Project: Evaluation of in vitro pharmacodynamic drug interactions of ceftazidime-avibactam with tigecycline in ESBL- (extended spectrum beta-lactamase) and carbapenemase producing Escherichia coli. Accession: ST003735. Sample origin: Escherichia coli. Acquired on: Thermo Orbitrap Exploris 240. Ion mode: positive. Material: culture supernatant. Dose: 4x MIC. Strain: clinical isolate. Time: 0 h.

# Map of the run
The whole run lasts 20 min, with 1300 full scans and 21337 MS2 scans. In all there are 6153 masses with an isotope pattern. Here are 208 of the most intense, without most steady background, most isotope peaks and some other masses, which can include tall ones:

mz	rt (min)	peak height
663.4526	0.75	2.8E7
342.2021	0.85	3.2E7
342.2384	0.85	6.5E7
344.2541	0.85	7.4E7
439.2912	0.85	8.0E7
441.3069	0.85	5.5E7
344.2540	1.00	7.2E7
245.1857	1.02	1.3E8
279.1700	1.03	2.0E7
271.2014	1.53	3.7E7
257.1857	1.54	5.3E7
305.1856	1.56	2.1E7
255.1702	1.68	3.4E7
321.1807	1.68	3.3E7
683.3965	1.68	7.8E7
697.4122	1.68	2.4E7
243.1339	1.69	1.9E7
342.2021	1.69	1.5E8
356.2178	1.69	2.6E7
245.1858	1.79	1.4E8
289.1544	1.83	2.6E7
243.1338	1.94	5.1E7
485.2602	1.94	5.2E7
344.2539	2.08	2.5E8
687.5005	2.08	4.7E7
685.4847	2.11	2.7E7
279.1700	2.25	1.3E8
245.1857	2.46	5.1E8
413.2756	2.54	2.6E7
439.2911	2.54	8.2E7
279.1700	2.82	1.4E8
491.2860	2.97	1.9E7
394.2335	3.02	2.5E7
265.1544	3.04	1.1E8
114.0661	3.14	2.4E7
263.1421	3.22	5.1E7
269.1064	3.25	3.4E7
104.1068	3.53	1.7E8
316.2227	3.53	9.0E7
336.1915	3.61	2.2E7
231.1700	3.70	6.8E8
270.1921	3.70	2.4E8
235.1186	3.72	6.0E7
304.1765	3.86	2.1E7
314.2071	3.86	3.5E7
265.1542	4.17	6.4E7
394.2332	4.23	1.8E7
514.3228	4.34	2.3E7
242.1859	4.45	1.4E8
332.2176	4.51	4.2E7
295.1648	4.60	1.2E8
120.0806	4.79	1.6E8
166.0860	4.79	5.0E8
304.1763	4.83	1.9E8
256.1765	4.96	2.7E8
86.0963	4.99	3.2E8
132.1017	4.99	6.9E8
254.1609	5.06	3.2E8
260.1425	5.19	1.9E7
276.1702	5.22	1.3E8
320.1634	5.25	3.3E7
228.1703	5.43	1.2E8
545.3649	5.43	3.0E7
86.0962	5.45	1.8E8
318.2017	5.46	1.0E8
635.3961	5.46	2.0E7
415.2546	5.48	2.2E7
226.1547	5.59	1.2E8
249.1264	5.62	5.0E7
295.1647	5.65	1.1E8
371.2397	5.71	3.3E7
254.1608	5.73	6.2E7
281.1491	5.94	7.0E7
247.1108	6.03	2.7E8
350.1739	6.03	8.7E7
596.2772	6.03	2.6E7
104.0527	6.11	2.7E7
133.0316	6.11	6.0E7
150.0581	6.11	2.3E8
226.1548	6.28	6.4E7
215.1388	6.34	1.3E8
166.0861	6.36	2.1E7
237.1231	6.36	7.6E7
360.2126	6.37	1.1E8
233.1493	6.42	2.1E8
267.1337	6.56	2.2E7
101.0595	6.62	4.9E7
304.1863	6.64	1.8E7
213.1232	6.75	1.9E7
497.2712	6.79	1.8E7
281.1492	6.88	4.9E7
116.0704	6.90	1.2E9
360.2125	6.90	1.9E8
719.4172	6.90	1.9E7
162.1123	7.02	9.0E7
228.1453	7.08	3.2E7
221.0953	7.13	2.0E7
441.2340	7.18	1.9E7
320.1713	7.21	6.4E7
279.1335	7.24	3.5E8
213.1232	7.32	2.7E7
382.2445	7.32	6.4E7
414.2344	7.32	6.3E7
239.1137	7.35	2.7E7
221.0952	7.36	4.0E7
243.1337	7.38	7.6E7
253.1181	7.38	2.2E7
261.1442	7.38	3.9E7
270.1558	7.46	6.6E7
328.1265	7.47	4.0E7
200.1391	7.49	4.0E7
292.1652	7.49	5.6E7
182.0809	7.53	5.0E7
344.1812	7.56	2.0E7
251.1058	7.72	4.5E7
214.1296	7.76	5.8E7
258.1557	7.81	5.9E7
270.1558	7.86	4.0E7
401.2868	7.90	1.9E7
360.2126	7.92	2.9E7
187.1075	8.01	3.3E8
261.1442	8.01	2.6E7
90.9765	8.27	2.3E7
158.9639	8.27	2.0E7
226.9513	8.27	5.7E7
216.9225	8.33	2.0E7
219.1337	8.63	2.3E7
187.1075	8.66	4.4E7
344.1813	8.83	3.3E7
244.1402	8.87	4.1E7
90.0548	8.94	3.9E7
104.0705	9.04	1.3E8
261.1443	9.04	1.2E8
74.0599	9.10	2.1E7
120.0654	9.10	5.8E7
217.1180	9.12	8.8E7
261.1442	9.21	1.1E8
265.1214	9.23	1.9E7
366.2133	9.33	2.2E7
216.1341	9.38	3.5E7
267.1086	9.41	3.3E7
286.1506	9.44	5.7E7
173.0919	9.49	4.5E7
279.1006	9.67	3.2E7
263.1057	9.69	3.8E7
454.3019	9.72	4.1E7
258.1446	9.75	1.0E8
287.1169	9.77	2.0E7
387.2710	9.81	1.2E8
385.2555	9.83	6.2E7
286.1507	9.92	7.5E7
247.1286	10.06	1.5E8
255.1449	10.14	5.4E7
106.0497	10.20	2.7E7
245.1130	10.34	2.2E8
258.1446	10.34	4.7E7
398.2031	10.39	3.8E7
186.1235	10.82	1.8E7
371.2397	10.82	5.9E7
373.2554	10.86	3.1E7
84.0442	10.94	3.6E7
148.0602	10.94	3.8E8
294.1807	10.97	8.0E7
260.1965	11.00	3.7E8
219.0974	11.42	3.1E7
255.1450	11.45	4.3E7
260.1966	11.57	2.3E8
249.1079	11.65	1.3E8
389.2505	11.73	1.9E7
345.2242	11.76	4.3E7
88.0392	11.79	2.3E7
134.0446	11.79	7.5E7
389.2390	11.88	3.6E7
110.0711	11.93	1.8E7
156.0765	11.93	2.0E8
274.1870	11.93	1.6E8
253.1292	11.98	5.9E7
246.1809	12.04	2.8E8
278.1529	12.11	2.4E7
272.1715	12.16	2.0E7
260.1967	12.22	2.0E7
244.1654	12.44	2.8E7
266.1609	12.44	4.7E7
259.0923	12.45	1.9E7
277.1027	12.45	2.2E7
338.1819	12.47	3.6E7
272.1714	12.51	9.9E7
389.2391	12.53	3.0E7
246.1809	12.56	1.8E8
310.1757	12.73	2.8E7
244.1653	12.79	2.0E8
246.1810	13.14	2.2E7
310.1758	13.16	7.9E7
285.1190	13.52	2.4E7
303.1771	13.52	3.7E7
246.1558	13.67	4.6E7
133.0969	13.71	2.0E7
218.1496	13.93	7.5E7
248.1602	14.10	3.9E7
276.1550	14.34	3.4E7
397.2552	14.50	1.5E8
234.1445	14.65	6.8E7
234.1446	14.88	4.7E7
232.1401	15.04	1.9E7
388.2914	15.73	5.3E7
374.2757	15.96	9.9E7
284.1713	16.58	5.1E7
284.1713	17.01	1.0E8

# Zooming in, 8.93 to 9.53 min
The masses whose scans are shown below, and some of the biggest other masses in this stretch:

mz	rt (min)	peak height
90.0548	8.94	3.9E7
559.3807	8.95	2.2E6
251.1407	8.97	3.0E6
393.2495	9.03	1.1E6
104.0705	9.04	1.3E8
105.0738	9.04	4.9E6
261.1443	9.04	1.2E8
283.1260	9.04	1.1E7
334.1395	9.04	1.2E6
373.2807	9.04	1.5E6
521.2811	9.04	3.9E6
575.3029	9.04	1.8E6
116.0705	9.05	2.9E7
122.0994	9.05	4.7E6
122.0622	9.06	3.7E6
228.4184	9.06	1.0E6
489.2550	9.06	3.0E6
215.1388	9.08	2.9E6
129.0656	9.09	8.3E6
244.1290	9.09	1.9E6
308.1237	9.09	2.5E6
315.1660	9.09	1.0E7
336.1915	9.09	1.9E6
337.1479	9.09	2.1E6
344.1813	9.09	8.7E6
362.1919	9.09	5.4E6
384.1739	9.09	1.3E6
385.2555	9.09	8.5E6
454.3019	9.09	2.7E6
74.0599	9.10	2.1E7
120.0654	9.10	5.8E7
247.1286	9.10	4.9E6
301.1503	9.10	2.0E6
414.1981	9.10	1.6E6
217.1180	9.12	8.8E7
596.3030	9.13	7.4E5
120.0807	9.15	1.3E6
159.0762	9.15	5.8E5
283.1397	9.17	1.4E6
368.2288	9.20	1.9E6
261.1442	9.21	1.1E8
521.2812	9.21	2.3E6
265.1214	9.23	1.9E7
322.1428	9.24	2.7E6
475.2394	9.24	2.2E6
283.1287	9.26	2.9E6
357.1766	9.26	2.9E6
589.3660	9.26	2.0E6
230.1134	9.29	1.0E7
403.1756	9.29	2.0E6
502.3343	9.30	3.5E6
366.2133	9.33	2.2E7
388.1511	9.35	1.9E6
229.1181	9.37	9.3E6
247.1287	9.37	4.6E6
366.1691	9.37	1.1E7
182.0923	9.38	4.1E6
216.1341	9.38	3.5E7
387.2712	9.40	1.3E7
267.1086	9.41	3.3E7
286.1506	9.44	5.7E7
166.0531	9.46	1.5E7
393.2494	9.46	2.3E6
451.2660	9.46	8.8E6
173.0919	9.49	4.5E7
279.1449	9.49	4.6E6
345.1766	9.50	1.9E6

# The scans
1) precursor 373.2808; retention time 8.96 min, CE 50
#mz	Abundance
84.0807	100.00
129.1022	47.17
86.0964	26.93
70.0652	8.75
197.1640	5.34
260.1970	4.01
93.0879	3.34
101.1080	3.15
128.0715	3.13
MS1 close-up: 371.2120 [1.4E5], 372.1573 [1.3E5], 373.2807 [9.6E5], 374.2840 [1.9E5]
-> [M+H]+ of C18H36N4O4; a weak lead is Leu-Lys-Leu, CC(C)CC(N)C(=O)NC(CCCCN)C(=O)NC(CC(C)C)C(=O)O or something close to it. Likely class: Polypeptides.
Peak assignments: 70.0652 C4H8N+ | 84.0807 C5H10N+ | 86.0964 C5H12N+ | 129.1022 C6H13N2O+ | 197.1640 C11H21N2O+ | 260.1970 C12H26N3O3+

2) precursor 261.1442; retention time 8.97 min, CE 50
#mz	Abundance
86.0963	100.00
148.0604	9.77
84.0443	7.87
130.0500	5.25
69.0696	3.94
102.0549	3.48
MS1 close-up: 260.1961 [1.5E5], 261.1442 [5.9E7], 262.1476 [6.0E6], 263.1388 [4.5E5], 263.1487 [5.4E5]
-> [M+H]+ of C11H20N2O5; probably Leu-Glu, CC(C)CC(N)C(=O)NC(CCC(=O)O)C(=O)O or a near isomer. Likely class: Carboxylic acids and derivatives.
Peak assignments: 84.0443 C4H6NO+ | 86.0963 C5H12N+ | 130.0500 C5H8NO3+ | 148.0604 C5H10NO4+

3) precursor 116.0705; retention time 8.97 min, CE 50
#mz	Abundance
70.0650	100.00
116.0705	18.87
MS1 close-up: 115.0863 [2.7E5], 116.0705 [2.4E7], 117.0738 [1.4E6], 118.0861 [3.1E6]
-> Likely formula C5H9NO2 ([M+H]+, ion C5H10NO2+). Likely class: Carboxylic acids and derivatives. This scan alone may not settle the call.
Peak assignments: 70.0650 C4H8N+ loss of CH2O2 | 116.0705 precursor
Ranked candidates for C5H9NO2 [M+H]+: 0.33 Proline, O=C(O)C1CCCN1 | 0.67 none of these

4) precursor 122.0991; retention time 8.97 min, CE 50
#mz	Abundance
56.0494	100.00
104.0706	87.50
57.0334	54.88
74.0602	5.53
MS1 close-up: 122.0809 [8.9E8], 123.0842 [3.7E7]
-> Unassigned. The spectrum may be mixed.

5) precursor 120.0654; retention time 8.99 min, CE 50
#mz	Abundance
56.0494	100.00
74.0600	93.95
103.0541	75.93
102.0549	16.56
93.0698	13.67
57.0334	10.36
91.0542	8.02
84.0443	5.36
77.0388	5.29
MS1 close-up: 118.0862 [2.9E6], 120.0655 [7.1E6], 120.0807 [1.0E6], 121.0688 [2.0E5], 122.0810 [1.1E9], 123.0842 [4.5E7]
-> Tentatively threonine, CC(O)C(N)C(=O)O (C4H9NO3, [M+H]+). Likely class: Carboxylic acids and derivatives.
Peak assignments: 56.0494 C3H6N+ loss of CH2O2 + H2O | 57.0334 C3H5O+ loss of CH5NO2 | 74.0600 C3H8NO+ loss of CH2O2 | 84.0443 C4H6NO+ loss of 2 H2O | 102.0549 C4H8NO2+ loss of H2O
Ranked candidates for C4H9NO3 [M+H]+: 0.59 threonine, CC(O)C(N)C(=O)O | 0.07 O=C(O)CNCCO | 0.34 none of these

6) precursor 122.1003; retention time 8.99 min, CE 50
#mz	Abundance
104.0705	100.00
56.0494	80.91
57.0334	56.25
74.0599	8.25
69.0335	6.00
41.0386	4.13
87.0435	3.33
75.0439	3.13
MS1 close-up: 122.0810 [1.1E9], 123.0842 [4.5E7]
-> No confident match or formula. The spectrum may be mixed.

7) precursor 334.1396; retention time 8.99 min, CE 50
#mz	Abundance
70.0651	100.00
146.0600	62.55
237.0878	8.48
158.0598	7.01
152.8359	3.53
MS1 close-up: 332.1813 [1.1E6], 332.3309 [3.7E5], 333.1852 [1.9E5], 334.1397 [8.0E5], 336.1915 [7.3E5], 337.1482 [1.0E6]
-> Likely formula C16H19N3O5 ([M+H]+, ion C16H20N3O5+).
Peak assignments: 70.0651 C4H8N+ | 146.0600 C9H8NO+ | 158.0598 C10H8NO+
Ranked candidates for C16H19N3O5 [M+H]+: 0.16 O=C(O)C(CC1(O)C(=O)Nc2ccccc21)NC(=O)C1CCCN1 (in silico) | 0.84 none of these

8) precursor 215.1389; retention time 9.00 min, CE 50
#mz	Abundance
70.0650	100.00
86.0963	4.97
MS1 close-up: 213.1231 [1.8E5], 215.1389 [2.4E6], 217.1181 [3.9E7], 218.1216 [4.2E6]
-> [M+H]+ of C10H18N2O3; probably H-Pro-Val-OH, CC(C)C(NC(=O)C1CCCN1)C(=O)O or a near isomer. Likely class: Carboxylic acids and derivatives.
Peak assignments: 70.0650 C4H8N+ | 86.0963 C5H12N+

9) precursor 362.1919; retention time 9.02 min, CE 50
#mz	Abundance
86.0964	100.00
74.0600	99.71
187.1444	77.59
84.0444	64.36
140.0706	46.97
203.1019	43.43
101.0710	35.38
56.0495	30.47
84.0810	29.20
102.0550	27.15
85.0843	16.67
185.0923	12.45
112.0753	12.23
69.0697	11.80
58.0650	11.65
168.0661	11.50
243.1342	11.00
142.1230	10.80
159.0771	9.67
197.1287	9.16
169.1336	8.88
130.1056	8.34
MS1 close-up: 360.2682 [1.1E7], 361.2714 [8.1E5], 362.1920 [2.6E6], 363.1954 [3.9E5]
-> [M+H]+ of C15H27N3O7; a weak lead is Thr-Glu-Ile, CCC(C)C(NC(=O)C(CCC(=O)O)NC(=O)C(N)C(C)O)C(=O)O or something close to it.
Peak assignments: 56.0495 C3H6N+ | 58.0650 C3H8N+ | 69.0697 C5H9+ | 74.0600 C3H8NO+ | 84.0444 C4H6NO+ | 84.0810 C5H10N+ | 86.0964 C5H12N+ | 101.0710 C4H9N2O+ | 102.0550 C4H8NO2+ | 112.0753 C6H10NO+ | 140.0706 C7H10NO2+ | 142.1230 C8H16NO+ | 159.0771 C6H11N2O3+ | 168.0661 C8H10NO3+ | 169.1336 C9H17N2O+ | 185.0923 C8H13N2O3+ | 187.1444 C9H19N2O2+ | 197.1287 C10H17N2O2+ | 203.1019 C8H15N2O4+ | 243.1342 C11H19N2O4+
Ranked candidates for C15H27N3O7 [M+H]+: 0.17 Thr-Glu-Ile, CCC(C)C(NC(=O)C(CCC(=O)O)NC(=O)C(N)C(C)O)C(=O)O | 0.03 Thr-Ile-Glu, CCC(C)C(NC(=O)C(N)C(C)O)C(=O)NC(CCC(=O)O)C(=O)O | 0.80 none of these

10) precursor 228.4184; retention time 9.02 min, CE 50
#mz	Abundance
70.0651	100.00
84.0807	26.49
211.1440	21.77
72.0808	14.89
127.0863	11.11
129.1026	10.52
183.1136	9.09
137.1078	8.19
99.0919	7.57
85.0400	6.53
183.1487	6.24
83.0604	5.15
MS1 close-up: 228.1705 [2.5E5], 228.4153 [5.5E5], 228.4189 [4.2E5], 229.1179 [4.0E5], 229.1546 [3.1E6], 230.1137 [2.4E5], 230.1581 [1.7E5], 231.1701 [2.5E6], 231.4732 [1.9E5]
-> No confident match or formula. The spectrum may be mixed.

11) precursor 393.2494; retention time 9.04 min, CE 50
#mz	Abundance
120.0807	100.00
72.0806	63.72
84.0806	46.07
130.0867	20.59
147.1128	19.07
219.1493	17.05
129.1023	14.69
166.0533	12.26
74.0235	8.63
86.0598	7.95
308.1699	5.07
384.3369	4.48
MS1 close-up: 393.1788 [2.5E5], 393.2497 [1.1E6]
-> [M+H]+ of C20H32N4O4; a weak lead is valylphenylalanyllysine, CC(C)C(N)C(=O)NC(Cc1ccccc1)C(=O)NC(CCCCN)C(=O)O or something close to it. Likely class: Polypeptides.
Peak assignments: 72.0806 C4H10N+ | 74.0235 C2H4NO2+ | 84.0806 C5H10N+ | 86.0598 C4H8NO+ | 120.0807 C8H10N+ | 129.1023 C6H13N2O+ | 130.0867 C6H12NO2+ | 147.1128 C6H15N2O2+ | 166.0533 C11H6N2+• | 219.1493 C13H19N2O+

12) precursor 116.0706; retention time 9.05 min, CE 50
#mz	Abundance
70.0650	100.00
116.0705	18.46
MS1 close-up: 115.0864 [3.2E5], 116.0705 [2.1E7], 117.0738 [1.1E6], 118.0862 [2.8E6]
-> Likely formula C5H9NO2 ([M+H]+, ion C5H10NO2+). Likely class: Carboxylic acids and derivatives. This scan alone may not settle the call.
Peak assignments: 70.0650 C4H8N+ loss of CH2O2 | 116.0705 precursor
Ranked candidates for C5H9NO2 [M+H]+: 0.33 Proline, O=C(O)C1CCCN1 | 0.67 none of these

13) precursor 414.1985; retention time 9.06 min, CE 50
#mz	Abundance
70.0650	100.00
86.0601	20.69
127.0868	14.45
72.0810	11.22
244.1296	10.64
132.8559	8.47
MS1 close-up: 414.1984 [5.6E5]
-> Likely formula C17H27N5O7 ([M+H]+, ion C17H28N5O7+). Likely class: Polypeptides. This scan alone may not settle the call.
Peak assignments: 70.0650 C4H8N+ | 72.0810 C4H10N+ | 86.0601 C4H8NO+ | 127.0868 C6H11N2O+ | 244.1296 C10H18N3O4+

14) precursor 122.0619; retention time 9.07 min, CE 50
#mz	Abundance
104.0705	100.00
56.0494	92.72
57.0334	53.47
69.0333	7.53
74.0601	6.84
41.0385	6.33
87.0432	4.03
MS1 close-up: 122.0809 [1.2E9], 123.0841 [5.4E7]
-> By mass alone: 74.0601 C3H8NO+, 56.0494 C3H6N+, 41.0385 C3H5+. The spectrum may be mixed.

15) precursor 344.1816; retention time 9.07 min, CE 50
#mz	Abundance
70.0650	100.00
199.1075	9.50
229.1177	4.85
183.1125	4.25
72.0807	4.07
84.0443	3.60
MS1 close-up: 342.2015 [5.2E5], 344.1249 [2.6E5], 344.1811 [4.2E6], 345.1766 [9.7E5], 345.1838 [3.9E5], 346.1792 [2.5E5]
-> [M+H]+ of C15H25N3O6; a weak lead is Pro-Glu-Val, CC(C)C(NC(=O)C(CCC(=O)O)NC(=O)C1CCCN1)C(=O)O or something close to it. Likely class: Carboxylic acids and derivatives.
Peak assignments: 70.0650 C4H8N+ | 72.0807 C4H10N+ | 183.1125 C9H15N2O2+ | 199.1075 C9H15N2O3+ | 229.1177 C10H17N2O4+
Ranked candidates for C15H25N3O6 [M+H]+: 0.45 Pro-Glu-Val, CC(C)C(NC(=O)C(CCC(=O)O)NC(=O)C1CCCN1)C(=O)O | 0.55 none of these

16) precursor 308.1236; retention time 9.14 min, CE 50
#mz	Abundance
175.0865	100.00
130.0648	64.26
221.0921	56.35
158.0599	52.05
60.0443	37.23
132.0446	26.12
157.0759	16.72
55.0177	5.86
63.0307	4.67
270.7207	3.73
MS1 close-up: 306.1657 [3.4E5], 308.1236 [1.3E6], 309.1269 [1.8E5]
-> Likely formula C14H17N3O5 ([M+H]+, ion C14H18N3O5+). Likely class: Carboxylic acids and derivatives.
Peak assignments: 55.0177 C3H3O+ | 60.0443 C2H6NO+ | 130.0648 C9H8N+ | 132.0446 C8H6NO+ | 157.0759 C10H9N2+ | 158.0599 C10H8NO+ | 175.0865 C10H11N2O+ | 221.0921 C11H13N2O3+ loss of C3H5NO2
Ranked candidates for C14H17N3O5 [M+H]+: 0.12 NC(CO)C(=O)NC(CC1C(=O)Nc2ccccc21)C(=O)O (in silico) | 0.05 NC(CC1C(=O)Nc2ccccc21)C(=O)NC(CO)C(=O)O (in silico) | 0.83 none of these

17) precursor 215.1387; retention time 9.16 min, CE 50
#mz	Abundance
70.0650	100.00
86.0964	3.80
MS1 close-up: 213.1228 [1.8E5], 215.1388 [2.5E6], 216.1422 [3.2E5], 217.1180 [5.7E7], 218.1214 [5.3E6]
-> [M+H]+ of C10H18N2O3; probably H-Pro-Val-OH, CC(C)C(NC(=O)C1CCCN1)C(=O)O or a near isomer. Likely class: Carboxylic acids and derivatives.
Peak assignments: 70.0650 C4H8N+

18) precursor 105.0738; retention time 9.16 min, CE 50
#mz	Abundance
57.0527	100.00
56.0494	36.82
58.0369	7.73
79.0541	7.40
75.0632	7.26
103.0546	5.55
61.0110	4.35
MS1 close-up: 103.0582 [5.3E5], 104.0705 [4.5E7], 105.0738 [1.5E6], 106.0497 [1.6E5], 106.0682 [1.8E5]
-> Composition C4H10NO2+; not identified further. What was isolated is the M+1 isotope of that ion.

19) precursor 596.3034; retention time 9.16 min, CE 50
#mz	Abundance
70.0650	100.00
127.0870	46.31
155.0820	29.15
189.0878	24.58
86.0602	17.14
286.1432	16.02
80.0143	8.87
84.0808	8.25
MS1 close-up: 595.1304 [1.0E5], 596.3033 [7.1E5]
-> Composition C26H42N7O9+; not identified further. Likely class: Polypeptides.
Peak assignments: 70.0650 C4H8N+ | 84.0808 C5H10N+ | 86.0602 C4H8NO+ | 127.0870 C6H11N2O+ | 155.0820 C7H11N2O2+ | 286.1432 C17H20NO3+

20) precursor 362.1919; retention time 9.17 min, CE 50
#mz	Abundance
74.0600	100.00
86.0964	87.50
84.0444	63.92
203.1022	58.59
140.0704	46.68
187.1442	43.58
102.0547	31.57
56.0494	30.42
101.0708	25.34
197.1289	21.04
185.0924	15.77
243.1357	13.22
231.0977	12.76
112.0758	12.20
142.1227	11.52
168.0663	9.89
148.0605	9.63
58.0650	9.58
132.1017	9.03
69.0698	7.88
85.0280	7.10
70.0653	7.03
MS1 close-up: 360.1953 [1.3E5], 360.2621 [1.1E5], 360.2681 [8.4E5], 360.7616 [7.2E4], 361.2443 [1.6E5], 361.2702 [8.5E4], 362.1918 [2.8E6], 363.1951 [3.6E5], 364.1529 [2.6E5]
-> [M+H]+ of C15H27N3O7; a weak lead is Thr-Glu-Ile, CCC(C)C(NC(=O)C(CCC(=O)O)NC(=O)C(N)C(C)O)C(=O)O or something close to it.
Peak assignments: 56.0494 C3H6N+ | 58.0650 C3H8N+ | 69.0698 C5H9+ | 70.0653 C4H8N+ | 74.0600 C3H8NO+ | 84.0444 C4H6NO+ | 85.0280 C4H5O2+ | 86.0964 C5H12N+ | 101.0708 C4H9N2O+ | 102.0547 C4H8NO2+ | 112.0758 C6H10NO+ | 132.1017 C6H14NO2+ | 140.0704 C7H10NO2+ | 142.1227 C8H16NO+ | 148.0605 C5H10NO4+ | 168.0663 C8H10NO3+ | 185.0924 C8H13N2O3+ | 187.1442 C9H19N2O2+ | 197.1289 C10H17N2O2+ | 203.1022 C8H15N2O4+ | 231.0977 C9H15N2O5+ | 243.1357 C14H17N3O+•
Ranked candidates for C15H27N3O7 [M+H]+: 0.17 Thr-Glu-Ile, CCC(C)C(NC(=O)C(CCC(=O)O)NC(=O)C(N)C(C)O)C(=O)O | 0.03 Thr-Ile-Glu, CCC(C)C(NC(=O)C(N)C(C)O)C(=O)NC(CCC(=O)O)C(=O)O | 0.80 none of these

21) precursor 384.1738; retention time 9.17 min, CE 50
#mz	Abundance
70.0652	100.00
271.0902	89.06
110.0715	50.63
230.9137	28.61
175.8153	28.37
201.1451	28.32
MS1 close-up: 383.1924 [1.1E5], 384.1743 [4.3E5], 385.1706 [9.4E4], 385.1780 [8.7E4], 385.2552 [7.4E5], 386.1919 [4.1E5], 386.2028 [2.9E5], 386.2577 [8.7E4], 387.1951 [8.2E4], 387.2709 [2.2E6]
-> Appears at about the same time as scan 9, and the two masses fit one molecule, C15H27N3O7, as [M+H]+ there and [M+Na]+ here. The ion is then C15H27N3NaO7+.
Peak assignments: 70.0652 C4H8N+ | 110.0715 C5H8N3+ | 271.0902 C9H16N2NaO6+

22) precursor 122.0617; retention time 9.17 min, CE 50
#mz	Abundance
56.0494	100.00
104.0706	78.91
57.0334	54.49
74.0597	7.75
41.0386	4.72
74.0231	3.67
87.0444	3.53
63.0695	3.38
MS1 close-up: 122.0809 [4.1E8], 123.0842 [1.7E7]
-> By mass alone: 74.0597 C3H8NO+, 56.0494 C3H6N+. The spectrum may be mixed.

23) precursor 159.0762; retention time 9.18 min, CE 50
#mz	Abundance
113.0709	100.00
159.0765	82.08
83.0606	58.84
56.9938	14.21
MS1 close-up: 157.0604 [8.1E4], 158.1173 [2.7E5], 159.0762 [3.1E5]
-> Likely formula C6H10N2O3 ([M+H]+, ion C6H11N2O3+). Likely class: Carboxylic acids and derivatives.
Peak assignments: 83.0606 C4H7N2+ loss of C2H4O3 | 113.0709 C5H9N2O+ loss of CH2O2 | 159.0765 precursor
Ranked candidates for C6H10N2O3 [M+H]+: 0.15 5-hydroxyectoine, CC1=NC(C(=O)O)C(O)CN1 | 0.85 none of these

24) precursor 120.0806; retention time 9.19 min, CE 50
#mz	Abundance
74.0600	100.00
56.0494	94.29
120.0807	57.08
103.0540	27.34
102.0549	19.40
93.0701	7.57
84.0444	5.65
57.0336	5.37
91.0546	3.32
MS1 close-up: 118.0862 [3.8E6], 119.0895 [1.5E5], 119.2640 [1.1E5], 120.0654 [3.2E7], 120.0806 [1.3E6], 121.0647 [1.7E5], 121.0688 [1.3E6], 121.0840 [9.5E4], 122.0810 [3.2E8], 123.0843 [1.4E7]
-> Composition C8H10N+; not identified further. The spectrum may be mixed.
Peak assignments: 56.0494 C3H6N+ loss of C5H4 | 93.0701 C7H9+ loss of HCN | 103.0540 C8H7+ loss of NH3 | 120.0807 precursor

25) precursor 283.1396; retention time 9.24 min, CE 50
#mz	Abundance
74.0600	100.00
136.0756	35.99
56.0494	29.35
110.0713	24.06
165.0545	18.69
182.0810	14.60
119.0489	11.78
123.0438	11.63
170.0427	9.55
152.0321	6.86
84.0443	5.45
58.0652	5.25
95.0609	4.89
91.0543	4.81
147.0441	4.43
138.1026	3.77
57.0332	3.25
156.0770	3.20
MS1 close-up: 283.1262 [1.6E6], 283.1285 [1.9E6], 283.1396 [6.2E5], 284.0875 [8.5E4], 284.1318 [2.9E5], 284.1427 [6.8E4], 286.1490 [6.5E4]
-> Composition C12H19N4O4+; not identified further. Another ion of the same compound would help confirm this.
Peak assignments: 56.0494 C3H6N+ | 58.0652 C3H8N+ | 74.0600 C3H8NO+ | 84.0443 C4H6NO+ | 91.0543 C7H7+ | 95.0609 C5H7N2+ | 110.0713 C5H8N3+ | 119.0489 C8H7O+ | 123.0438 C7H7O2+ | 136.0756 C8H10NO+ | 147.0441 C9H7O2+ | 165.0545 C9H9O3+ | 182.0810 C9H12NO3+

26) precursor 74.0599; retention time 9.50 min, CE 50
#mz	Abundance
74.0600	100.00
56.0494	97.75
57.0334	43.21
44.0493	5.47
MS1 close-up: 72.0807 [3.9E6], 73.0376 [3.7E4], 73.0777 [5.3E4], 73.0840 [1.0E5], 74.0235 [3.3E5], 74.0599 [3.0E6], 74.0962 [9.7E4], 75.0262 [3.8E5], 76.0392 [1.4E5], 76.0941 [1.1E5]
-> This mass peaks at the same time as that of scan 5, whose fragments include this mass, so it may be a piece formed before the scan. From this scan alone: Likely formula C3H7NO ([M+H]+, ion C3H8NO+).
Peak assignments: 44.0493 C2H6N+ loss of CH2O | 56.0494 C3H6N+ loss of H2O | 57.0334 C3H5O+ loss of NH3 | 74.0600 precursor
Ranked candidates for C3H7NO [M+H]+: 0.46 Aminoacetone, CC(=O)CN | 0.54 none of these

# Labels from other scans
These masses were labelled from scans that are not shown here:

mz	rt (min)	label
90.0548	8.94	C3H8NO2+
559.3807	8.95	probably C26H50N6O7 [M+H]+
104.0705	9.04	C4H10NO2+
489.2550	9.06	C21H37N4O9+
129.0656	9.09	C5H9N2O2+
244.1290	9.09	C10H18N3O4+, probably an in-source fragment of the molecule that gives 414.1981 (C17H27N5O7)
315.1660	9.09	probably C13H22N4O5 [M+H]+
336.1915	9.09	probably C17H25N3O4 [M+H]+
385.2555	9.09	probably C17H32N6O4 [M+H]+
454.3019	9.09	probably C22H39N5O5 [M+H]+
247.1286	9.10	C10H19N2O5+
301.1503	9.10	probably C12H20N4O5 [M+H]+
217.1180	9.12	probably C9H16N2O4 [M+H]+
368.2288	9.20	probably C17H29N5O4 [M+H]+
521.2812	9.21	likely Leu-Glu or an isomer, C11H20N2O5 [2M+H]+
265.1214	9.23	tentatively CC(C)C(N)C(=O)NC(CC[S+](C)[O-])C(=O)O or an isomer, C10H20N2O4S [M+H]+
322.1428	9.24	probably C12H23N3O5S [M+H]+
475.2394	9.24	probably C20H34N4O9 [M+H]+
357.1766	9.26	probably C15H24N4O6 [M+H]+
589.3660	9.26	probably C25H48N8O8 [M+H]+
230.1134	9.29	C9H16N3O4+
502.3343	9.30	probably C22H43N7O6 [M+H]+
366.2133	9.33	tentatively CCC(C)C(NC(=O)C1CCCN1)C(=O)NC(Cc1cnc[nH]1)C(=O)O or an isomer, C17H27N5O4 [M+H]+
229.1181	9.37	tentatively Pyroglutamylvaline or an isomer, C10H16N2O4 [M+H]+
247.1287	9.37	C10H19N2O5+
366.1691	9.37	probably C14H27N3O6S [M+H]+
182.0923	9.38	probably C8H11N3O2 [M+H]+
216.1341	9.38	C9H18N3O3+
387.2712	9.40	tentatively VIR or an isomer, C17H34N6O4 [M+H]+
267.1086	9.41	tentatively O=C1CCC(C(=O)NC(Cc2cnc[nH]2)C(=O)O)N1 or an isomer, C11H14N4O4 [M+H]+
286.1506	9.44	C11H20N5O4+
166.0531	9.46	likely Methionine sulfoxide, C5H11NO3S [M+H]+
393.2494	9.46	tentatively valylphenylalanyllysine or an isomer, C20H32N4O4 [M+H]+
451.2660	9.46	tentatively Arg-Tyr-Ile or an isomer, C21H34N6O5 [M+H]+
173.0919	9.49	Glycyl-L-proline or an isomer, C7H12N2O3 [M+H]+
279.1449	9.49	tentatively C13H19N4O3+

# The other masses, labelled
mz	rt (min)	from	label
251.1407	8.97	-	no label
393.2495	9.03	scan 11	tentatively valylphenylalanyllysine or an isomer, C20H32N4O4 [M+H]+
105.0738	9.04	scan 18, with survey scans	probably an isotope peak of 104.0705
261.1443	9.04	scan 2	likely Leu-Glu or an isomer, C11H20N2O5 [M+H]+
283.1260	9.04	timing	probably [M+Na]+ of the molecule that gives 261.1443 (likely Leu-Glu or an isomer)
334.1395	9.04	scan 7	probably C16H19N3O5 [M+H]+
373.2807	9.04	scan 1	tentatively Leu-Lys-Leu or an isomer, C18H36N4O4 [M+H]+
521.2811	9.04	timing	probably [2M+H]+ of the molecule that gives 261.1443 (likely Leu-Glu or an isomer)
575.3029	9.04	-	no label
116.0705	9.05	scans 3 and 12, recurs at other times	probably C5H9NO2 [M+H]+ (perhaps background, or a peak's tail)
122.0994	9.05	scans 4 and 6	no label
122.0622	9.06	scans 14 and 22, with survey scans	probably an isotope peak of 120.0654
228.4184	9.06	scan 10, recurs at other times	no label (perhaps background, or a peak's tail)
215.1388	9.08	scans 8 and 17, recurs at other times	likely H-Pro-Val-OH or an isomer, C10H18N2O3 [M+H]+ (perhaps background, or a peak's tail)
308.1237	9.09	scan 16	probably C14H17N3O5 [M+H]+
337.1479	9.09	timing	probably [M+Na]+ of the molecule that gives 315.1660 (C13H22N4O5)
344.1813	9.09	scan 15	tentatively Pro-Glu-Val or an isomer, C15H25N3O6 [M+H]+
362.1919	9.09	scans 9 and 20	tentatively Thr-Glu-Ile or an isomer, C15H27N3O7 [M+H]+
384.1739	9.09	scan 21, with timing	probably [M+Na]+ of the molecule that gives 362.1919 (tentatively Thr-Glu-Ile or an isomer)
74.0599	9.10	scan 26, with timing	C3H8NO+, probably an in-source fragment of the molecule that gives 120.0654 (tentatively threonine)
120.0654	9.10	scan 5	tentatively threonine, C4H9NO3 [M+H]+
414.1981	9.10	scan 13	probably C17H27N5O7 [M+H]+
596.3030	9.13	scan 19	C26H42N7O9+
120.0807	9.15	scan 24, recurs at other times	C8H10N+ (the spectrum may be mixed) (perhaps background, or a peak's tail)
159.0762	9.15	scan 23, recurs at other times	probably C6H10N2O3 [M+H]+ (perhaps background, or a peak's tail)
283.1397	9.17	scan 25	probably C12H19N4O4+
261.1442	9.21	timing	probably [M+H]+ of the molecule that gives 521.2812 (likely Leu-Glu or an isomer)
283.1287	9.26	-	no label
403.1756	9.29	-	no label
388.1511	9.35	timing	probably [M+Na]+ of the molecule that gives 366.1691 (C14H27N3O6S)
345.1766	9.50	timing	probably [2M+H]+ of the molecule that gives 173.0919 (Glycyl-L-proline or an isomer)

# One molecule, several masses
- At 9.04 min, 3 masses probably come from one molecule, likely Leu-Glu or an isomer (C11H20N2O5): 261.1443 [M+H]+, 283.1260 [M+Na]+ and 521.2811 [2M+H]+.
- At 9.09 min, 2 masses probably come from one molecule, tentatively Thr-Glu-Ile or an isomer (C15H27N3O7): 362.1919 [M+H]+ and 384.1739 [M+Na]+.
- At 9.09 min, 2 masses probably come from one molecule, C13H22N4O5: 315.1660 [M+H]+ and 337.1479 [M+Na]+.
- At 9.10 min, 2 masses probably come from one molecule, tentatively threonine (C4H9NO3): 120.0654 [M+H]+ and 74.0599 fragment.
- At 9.10 min, 2 masses probably come from one molecule, C17H27N5O7: 414.1981 [M+H]+ and 244.1290 fragment.
- At 9.21 min, 2 masses probably come from one molecule, likely Leu-Glu or an isomer (C11H20N2O5): 521.2812 [2M+H]+ and 261.1442 [M+H]+.
- At 9.37 min, 2 masses probably come from one molecule, C14H27N3O6S: 366.1691 [M+H]+ and 388.1511 [M+Na]+.
- At 9.49 min, 2 masses probably come from one molecule, Glycyl-L-proline or an isomer (C7H12N2O3): 173.0919 [M+H]+ and 345.1766 [2M+H]+.